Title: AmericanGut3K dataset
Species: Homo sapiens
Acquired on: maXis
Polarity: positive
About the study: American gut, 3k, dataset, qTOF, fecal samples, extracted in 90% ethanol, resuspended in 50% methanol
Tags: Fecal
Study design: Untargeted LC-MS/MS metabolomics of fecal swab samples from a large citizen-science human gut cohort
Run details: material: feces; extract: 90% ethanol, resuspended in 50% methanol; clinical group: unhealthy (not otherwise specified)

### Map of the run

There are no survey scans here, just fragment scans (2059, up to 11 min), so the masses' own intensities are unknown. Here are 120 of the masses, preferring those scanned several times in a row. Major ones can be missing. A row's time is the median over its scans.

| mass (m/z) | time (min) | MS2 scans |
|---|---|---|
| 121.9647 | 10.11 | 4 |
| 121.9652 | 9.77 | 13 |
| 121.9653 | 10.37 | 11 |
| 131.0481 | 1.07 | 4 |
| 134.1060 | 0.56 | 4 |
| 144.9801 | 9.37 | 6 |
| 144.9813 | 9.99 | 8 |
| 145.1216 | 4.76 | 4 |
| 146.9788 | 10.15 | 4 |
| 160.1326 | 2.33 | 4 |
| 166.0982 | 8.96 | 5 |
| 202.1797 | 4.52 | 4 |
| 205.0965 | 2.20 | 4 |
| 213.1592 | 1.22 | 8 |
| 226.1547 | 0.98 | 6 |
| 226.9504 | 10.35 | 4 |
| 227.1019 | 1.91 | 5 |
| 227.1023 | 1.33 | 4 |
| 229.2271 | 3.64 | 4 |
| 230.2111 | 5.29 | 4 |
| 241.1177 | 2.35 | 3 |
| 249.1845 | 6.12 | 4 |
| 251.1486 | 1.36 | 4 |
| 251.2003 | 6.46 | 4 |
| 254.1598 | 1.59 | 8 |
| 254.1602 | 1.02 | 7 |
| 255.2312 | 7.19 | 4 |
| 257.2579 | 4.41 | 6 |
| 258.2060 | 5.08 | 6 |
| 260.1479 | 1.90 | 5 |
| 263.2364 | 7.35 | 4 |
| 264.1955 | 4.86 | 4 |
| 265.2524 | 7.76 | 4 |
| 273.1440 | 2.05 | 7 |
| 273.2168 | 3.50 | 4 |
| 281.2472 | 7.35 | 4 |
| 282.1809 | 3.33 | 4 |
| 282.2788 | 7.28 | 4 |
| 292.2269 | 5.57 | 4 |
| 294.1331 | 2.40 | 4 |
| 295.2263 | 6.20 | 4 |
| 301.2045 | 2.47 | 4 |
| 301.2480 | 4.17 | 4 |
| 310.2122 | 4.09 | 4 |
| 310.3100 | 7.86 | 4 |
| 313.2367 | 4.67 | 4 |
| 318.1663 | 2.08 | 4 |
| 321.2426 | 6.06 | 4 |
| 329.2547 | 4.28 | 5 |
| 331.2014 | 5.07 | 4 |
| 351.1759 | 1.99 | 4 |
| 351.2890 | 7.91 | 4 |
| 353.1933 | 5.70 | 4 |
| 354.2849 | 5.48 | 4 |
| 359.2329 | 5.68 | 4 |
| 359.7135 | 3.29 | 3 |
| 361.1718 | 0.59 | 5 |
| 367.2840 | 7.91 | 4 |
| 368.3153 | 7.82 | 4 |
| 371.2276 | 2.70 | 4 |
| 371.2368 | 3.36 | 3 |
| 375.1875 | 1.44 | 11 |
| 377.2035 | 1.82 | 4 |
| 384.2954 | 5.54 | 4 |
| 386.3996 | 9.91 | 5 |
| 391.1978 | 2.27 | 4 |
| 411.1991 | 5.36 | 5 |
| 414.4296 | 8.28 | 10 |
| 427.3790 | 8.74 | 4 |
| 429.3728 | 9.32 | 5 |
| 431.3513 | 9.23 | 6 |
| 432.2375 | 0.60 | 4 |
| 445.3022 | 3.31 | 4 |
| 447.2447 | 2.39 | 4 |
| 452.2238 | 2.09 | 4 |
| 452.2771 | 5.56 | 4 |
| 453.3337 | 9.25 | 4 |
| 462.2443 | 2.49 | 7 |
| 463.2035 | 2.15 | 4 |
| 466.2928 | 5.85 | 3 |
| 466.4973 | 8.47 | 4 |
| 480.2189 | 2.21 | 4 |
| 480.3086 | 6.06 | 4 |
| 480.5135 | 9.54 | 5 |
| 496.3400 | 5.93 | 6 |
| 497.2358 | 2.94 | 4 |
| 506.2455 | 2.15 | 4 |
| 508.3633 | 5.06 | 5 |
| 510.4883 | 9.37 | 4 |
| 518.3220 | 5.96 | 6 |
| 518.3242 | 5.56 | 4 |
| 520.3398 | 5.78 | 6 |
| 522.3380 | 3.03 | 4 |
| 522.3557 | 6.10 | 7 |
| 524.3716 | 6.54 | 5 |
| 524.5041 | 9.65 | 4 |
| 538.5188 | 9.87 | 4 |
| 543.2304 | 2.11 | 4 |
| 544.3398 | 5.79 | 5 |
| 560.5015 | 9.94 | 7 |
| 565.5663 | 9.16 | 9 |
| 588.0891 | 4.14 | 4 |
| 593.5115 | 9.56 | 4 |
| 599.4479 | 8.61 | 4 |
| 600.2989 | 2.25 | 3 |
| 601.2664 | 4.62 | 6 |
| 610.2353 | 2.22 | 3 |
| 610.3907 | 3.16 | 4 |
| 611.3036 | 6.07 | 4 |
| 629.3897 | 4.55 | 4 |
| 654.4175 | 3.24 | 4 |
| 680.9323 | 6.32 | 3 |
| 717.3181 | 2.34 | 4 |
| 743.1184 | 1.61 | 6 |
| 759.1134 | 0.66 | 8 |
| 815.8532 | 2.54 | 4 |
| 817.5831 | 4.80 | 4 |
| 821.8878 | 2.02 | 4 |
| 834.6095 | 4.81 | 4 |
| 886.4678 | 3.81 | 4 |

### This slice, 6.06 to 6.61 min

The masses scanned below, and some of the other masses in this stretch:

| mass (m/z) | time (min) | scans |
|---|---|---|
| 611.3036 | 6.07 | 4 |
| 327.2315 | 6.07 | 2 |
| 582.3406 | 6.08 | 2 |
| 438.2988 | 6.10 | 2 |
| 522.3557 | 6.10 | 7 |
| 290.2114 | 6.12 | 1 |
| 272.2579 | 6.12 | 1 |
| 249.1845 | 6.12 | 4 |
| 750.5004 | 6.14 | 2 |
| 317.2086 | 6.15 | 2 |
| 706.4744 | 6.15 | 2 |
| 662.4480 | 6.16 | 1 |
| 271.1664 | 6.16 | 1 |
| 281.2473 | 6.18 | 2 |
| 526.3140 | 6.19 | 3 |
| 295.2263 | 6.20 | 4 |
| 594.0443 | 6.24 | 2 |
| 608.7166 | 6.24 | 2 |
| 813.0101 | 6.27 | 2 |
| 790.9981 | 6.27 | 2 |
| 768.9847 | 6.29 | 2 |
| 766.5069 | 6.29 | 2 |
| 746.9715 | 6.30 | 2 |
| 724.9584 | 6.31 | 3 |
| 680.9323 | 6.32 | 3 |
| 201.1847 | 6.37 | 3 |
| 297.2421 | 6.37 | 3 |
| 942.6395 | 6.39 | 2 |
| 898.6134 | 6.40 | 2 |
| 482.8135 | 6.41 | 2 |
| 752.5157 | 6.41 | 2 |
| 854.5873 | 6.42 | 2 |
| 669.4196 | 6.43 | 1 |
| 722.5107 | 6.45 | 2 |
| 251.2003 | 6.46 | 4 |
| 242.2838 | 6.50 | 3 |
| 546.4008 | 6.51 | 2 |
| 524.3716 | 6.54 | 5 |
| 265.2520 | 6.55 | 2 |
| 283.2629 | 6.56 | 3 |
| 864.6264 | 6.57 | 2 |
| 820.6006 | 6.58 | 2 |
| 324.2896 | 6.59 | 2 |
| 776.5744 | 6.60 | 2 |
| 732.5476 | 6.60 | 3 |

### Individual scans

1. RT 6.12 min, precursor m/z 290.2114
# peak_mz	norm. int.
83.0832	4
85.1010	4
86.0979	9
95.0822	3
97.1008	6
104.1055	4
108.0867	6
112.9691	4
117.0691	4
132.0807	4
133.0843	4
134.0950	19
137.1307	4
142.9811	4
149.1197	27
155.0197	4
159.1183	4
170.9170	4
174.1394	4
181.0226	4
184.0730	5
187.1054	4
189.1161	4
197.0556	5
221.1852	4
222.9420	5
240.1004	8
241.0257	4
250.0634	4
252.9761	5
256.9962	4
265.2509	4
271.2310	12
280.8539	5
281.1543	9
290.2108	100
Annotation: Ion formula C18H28NO2+; adduct and structure open.

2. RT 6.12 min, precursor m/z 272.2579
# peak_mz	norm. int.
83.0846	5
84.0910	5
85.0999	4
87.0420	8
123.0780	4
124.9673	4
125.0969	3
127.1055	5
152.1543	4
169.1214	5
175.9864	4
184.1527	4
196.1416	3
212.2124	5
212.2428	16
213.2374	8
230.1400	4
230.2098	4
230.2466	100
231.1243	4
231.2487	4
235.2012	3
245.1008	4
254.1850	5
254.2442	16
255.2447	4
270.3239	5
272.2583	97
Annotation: Ion formula C16H34NO2+; adduct and structure open.
Possible structures for C16H33NO2 [M+H]+ (probability): N-dodecyl-N-(2-hydroxyethyl)acetamide, CCCCCCCCCCCCN(CCO)C(C)=O, p=0.10 | none of these, p=0.90

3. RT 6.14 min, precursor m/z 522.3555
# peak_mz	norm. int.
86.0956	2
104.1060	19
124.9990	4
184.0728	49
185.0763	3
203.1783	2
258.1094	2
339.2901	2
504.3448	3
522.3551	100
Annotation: [M+H]+ of LPC 18:1, C26H52NO7P (rule-based lipid annotation). The chain is known only by its carbons and double bonds.

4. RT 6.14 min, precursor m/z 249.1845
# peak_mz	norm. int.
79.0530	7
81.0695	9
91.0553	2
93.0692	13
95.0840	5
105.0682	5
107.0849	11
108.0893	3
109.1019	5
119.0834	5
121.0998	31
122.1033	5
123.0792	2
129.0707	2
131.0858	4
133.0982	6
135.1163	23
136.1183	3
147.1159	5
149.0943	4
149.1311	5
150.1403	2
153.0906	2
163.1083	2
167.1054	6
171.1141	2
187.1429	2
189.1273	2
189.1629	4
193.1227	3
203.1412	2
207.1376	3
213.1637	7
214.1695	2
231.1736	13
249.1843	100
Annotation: Ion formula C16H25O2+; adduct and structure open.

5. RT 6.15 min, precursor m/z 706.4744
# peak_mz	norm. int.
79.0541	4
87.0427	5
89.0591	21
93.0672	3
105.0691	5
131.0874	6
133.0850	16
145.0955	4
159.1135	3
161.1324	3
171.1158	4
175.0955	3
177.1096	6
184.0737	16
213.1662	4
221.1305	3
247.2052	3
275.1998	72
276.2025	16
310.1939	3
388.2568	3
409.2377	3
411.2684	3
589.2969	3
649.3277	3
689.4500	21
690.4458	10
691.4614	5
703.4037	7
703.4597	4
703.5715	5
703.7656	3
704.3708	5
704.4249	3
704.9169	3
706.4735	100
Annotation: By mass alone: 171.1158 C13H15+, 145.0955 C6H13N2O2+, 133.0850 C6H13O3+, 105.0691 C8H9+, 89.0591 C4H9O2+. Often a marker: 133.0850 (polyethylene glycol unit), 89.0591 (polyethylene glycol unit); isomers are possible. Formula: undetermined. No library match.

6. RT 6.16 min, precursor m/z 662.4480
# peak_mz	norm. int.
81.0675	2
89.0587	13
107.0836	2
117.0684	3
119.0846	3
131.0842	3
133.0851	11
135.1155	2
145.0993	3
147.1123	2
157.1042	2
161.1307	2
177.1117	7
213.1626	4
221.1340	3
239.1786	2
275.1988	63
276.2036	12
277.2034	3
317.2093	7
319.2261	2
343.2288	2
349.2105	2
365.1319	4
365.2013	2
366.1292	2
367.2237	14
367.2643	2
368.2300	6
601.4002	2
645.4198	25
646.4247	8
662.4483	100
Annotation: Precursor loses NH3 to 645.4198. By mass alone: 133.0851 C6H13O3+, 131.0842 C10H11+, 89.0587 C4H9O2+. Often a marker: 133.0851 (polyethylene glycol unit), 89.0587 (polyethylene glycol unit); isomers are possible. Formula: undetermined. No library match.

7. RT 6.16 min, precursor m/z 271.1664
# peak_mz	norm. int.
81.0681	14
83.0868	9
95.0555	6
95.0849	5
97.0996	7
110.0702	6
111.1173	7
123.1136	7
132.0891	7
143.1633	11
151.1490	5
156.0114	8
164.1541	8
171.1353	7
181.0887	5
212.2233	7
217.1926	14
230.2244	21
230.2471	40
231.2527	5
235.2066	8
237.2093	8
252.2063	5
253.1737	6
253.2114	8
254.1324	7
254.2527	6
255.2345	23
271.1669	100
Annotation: By mass alone: 110.0702 C5H8N3+, 95.0849 C7H11+. Formula: undetermined. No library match.

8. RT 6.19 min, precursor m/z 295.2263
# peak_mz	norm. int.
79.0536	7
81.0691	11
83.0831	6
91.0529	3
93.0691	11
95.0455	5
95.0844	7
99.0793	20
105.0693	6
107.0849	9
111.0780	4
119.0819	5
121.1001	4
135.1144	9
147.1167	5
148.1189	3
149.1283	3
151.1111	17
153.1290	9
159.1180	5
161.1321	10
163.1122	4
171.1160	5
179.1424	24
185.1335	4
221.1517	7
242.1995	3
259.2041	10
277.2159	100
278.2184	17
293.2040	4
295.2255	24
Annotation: Level 3: C18H30O3 | [M+H]+ | FA 18:3;O or isomer. The places of the oxygens and of any double bond are not determined. (fatty acid)

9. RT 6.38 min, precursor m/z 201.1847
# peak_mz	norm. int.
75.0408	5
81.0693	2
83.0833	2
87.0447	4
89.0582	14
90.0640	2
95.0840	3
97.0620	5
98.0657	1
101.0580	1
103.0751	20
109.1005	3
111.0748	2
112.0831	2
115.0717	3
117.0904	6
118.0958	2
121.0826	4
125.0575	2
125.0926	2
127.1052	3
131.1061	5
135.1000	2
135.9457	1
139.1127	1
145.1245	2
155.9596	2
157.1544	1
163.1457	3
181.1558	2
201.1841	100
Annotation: C12H25O2+; most likely C12H24O2 as [M+H]+. No structure assigned.
Possible structures for C12H24O2 [M+H]+ (probability): Dodecanoic acid, CCCCCCCCCCCC(=O)O, p=0.28 | Decyl acetate, CCCCCCCCCCOC(C)=O, p=0.07 | none of these, p=0.65

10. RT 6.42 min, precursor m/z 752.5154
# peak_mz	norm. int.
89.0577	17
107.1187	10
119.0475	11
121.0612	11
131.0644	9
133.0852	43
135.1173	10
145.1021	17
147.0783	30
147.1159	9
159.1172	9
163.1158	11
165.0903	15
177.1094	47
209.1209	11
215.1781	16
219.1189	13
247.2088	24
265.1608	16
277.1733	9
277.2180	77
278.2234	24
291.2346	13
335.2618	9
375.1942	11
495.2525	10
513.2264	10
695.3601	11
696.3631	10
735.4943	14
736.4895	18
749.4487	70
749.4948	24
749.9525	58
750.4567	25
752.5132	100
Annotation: By mass alone: 147.1159 C11H15+, 133.0852 C6H13O3+. Often a marker: 133.0852 (polyethylene glycol unit); isomers are possible. Formula: undetermined. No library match.

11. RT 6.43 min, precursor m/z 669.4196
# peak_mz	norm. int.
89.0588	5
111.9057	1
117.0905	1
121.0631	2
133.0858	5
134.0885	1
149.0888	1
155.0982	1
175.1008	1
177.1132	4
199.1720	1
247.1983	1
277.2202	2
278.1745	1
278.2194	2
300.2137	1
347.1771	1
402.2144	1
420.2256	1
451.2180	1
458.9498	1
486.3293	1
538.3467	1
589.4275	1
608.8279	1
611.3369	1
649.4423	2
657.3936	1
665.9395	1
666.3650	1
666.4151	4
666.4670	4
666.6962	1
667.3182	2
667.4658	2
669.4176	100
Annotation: By mass alone: 133.0858 C6H13O3+, 117.0905 C6H13O2+, 89.0588 C4H9O2+. Often a marker: 133.0858 (polyethylene glycol unit), 89.0588 (polyethylene glycol unit); isomers are possible. Formula: undetermined. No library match.

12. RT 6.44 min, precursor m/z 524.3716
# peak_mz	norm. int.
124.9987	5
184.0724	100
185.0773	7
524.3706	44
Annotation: [M+H]+ of LPC 18:0, C26H54NO7P (rule-based lipid annotation).

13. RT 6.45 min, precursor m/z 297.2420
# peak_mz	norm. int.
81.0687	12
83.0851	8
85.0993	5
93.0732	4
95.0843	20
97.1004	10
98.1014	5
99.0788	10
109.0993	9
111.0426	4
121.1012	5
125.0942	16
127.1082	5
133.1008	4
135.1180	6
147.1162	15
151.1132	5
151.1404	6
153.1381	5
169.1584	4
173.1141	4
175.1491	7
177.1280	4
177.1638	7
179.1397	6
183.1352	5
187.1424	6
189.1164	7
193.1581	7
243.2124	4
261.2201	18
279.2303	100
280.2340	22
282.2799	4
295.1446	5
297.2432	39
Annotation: Ion formula C18H33O3+; adduct and structure open.

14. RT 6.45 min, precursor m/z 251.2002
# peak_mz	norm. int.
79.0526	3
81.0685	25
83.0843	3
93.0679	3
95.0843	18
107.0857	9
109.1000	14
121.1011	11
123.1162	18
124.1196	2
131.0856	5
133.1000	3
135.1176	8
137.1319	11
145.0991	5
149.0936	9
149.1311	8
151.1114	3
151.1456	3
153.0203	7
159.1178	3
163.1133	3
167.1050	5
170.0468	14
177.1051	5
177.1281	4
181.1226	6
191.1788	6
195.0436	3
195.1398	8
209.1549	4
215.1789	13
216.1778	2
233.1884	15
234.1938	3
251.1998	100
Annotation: Ion formula C16H27O2+; adduct and structure open. Likely class: Fatty Acyls.

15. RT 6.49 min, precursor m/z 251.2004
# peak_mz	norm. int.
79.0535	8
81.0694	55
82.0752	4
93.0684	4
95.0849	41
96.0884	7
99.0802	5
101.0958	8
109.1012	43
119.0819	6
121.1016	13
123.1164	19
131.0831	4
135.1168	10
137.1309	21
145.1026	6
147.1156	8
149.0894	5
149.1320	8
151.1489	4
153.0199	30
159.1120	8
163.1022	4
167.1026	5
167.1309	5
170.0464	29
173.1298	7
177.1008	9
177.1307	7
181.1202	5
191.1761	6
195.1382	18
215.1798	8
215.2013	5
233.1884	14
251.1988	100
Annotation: Ion formula C16H27O2+; adduct and structure open.

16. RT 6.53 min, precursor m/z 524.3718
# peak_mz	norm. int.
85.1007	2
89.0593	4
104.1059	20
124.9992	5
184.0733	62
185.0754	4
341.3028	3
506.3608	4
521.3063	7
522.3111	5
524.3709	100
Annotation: lysophosphatidylcholine; LPC 18:0; C26H54NO7P; [M+H]+.

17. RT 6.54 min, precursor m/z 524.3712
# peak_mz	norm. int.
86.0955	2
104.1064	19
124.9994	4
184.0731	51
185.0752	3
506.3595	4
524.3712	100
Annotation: Level 3: LPC 18:0 | C26H54NO7P | [M+H]+.

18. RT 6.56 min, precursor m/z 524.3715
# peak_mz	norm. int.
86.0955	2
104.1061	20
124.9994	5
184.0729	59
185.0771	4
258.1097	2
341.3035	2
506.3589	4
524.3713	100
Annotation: Lipid: LPC 18:0 (C26H54NO7P, [M+H]+). The spectrum gives chain length, not branching or attachment site.

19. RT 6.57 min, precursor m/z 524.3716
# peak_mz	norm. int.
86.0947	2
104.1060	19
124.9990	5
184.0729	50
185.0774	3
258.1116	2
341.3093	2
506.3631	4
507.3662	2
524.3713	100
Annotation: Level 3: LPC 18:0 | C26H54NO7P | [M+H]+.

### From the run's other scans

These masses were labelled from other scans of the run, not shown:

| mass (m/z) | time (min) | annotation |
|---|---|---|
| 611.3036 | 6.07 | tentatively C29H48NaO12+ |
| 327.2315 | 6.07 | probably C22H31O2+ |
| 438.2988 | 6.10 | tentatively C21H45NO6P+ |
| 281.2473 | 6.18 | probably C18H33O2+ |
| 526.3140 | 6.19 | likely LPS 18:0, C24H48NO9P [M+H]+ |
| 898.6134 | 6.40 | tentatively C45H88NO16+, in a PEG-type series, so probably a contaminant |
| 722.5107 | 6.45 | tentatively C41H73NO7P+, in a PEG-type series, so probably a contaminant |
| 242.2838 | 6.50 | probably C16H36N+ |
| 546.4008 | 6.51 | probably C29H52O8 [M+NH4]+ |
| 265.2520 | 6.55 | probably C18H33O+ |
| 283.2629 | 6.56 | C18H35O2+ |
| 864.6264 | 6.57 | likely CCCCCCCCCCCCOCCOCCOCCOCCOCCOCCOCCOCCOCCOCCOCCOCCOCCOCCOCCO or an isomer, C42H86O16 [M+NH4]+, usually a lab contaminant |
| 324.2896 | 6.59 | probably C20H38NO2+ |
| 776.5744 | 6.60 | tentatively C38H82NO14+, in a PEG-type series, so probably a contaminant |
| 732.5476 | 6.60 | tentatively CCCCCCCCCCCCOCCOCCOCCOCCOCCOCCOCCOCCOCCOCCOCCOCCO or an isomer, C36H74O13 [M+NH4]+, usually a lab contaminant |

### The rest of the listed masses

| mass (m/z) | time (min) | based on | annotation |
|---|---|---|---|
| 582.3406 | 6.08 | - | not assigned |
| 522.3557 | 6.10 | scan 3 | LPC 18:1, C26H52NO7P [M+H]+ |
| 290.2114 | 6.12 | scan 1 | probably C18H28NO2+ |
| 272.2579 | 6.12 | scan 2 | C16H34NO2+ |
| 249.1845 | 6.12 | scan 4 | C16H25O2+ |
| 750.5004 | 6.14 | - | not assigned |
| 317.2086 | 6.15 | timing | probably [M+Na]+ of the molecule that gives 295.2263 (tentatively FA 18:3;O or an isomer) |
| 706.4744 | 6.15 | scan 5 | not assigned |
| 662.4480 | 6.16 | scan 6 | not assigned |
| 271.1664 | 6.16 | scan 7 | not assigned |
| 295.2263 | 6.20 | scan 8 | tentatively FA 18:3;O or an isomer, C18H30O3 [M+H]+ |
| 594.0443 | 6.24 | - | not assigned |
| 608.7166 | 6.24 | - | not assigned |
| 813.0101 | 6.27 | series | probably a PEG-type polymer or detergent, in a series with steps of C2H4O |
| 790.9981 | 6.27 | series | probably a PEG-type polymer or detergent, in a series with steps of C2H4O |
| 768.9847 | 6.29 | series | probably a PEG-type polymer or detergent, in a series with steps of C2H4O |
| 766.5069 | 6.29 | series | probably a PEG-type polymer or detergent, in a series with steps of C2H4O |
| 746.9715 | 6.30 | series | probably a PEG-type polymer or detergent, in a series with steps of C2H4O |
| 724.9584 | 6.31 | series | probably a PEG-type polymer or detergent, in a series with steps of C2H4O |
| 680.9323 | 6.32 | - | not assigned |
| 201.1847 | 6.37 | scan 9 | probably C12H24O2 [M+H]+ |
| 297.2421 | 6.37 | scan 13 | C18H33O3+ |
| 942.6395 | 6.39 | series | probably a PEG-type polymer or detergent, in a series with steps of C2H4O |
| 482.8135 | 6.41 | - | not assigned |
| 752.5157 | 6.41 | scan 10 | not assigned |
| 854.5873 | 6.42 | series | probably a PEG-type polymer or detergent, in a series with steps of C2H4O |
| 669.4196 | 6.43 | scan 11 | not assigned |
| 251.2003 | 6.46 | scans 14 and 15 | C16H27O2+ |
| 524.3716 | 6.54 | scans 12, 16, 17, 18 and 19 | LPC 18:0, C26H54NO7P [M+H]+ |
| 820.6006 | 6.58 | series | probably a PEG-type polymer or detergent, in a series with steps of C2H4O |

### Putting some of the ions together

- At 6.20 min, 2 masses probably come from one molecule, tentatively FA 18:3;O or an isomer (C18H30O3): 295.2263 [M+H]+ and 317.2086 [M+Na]+.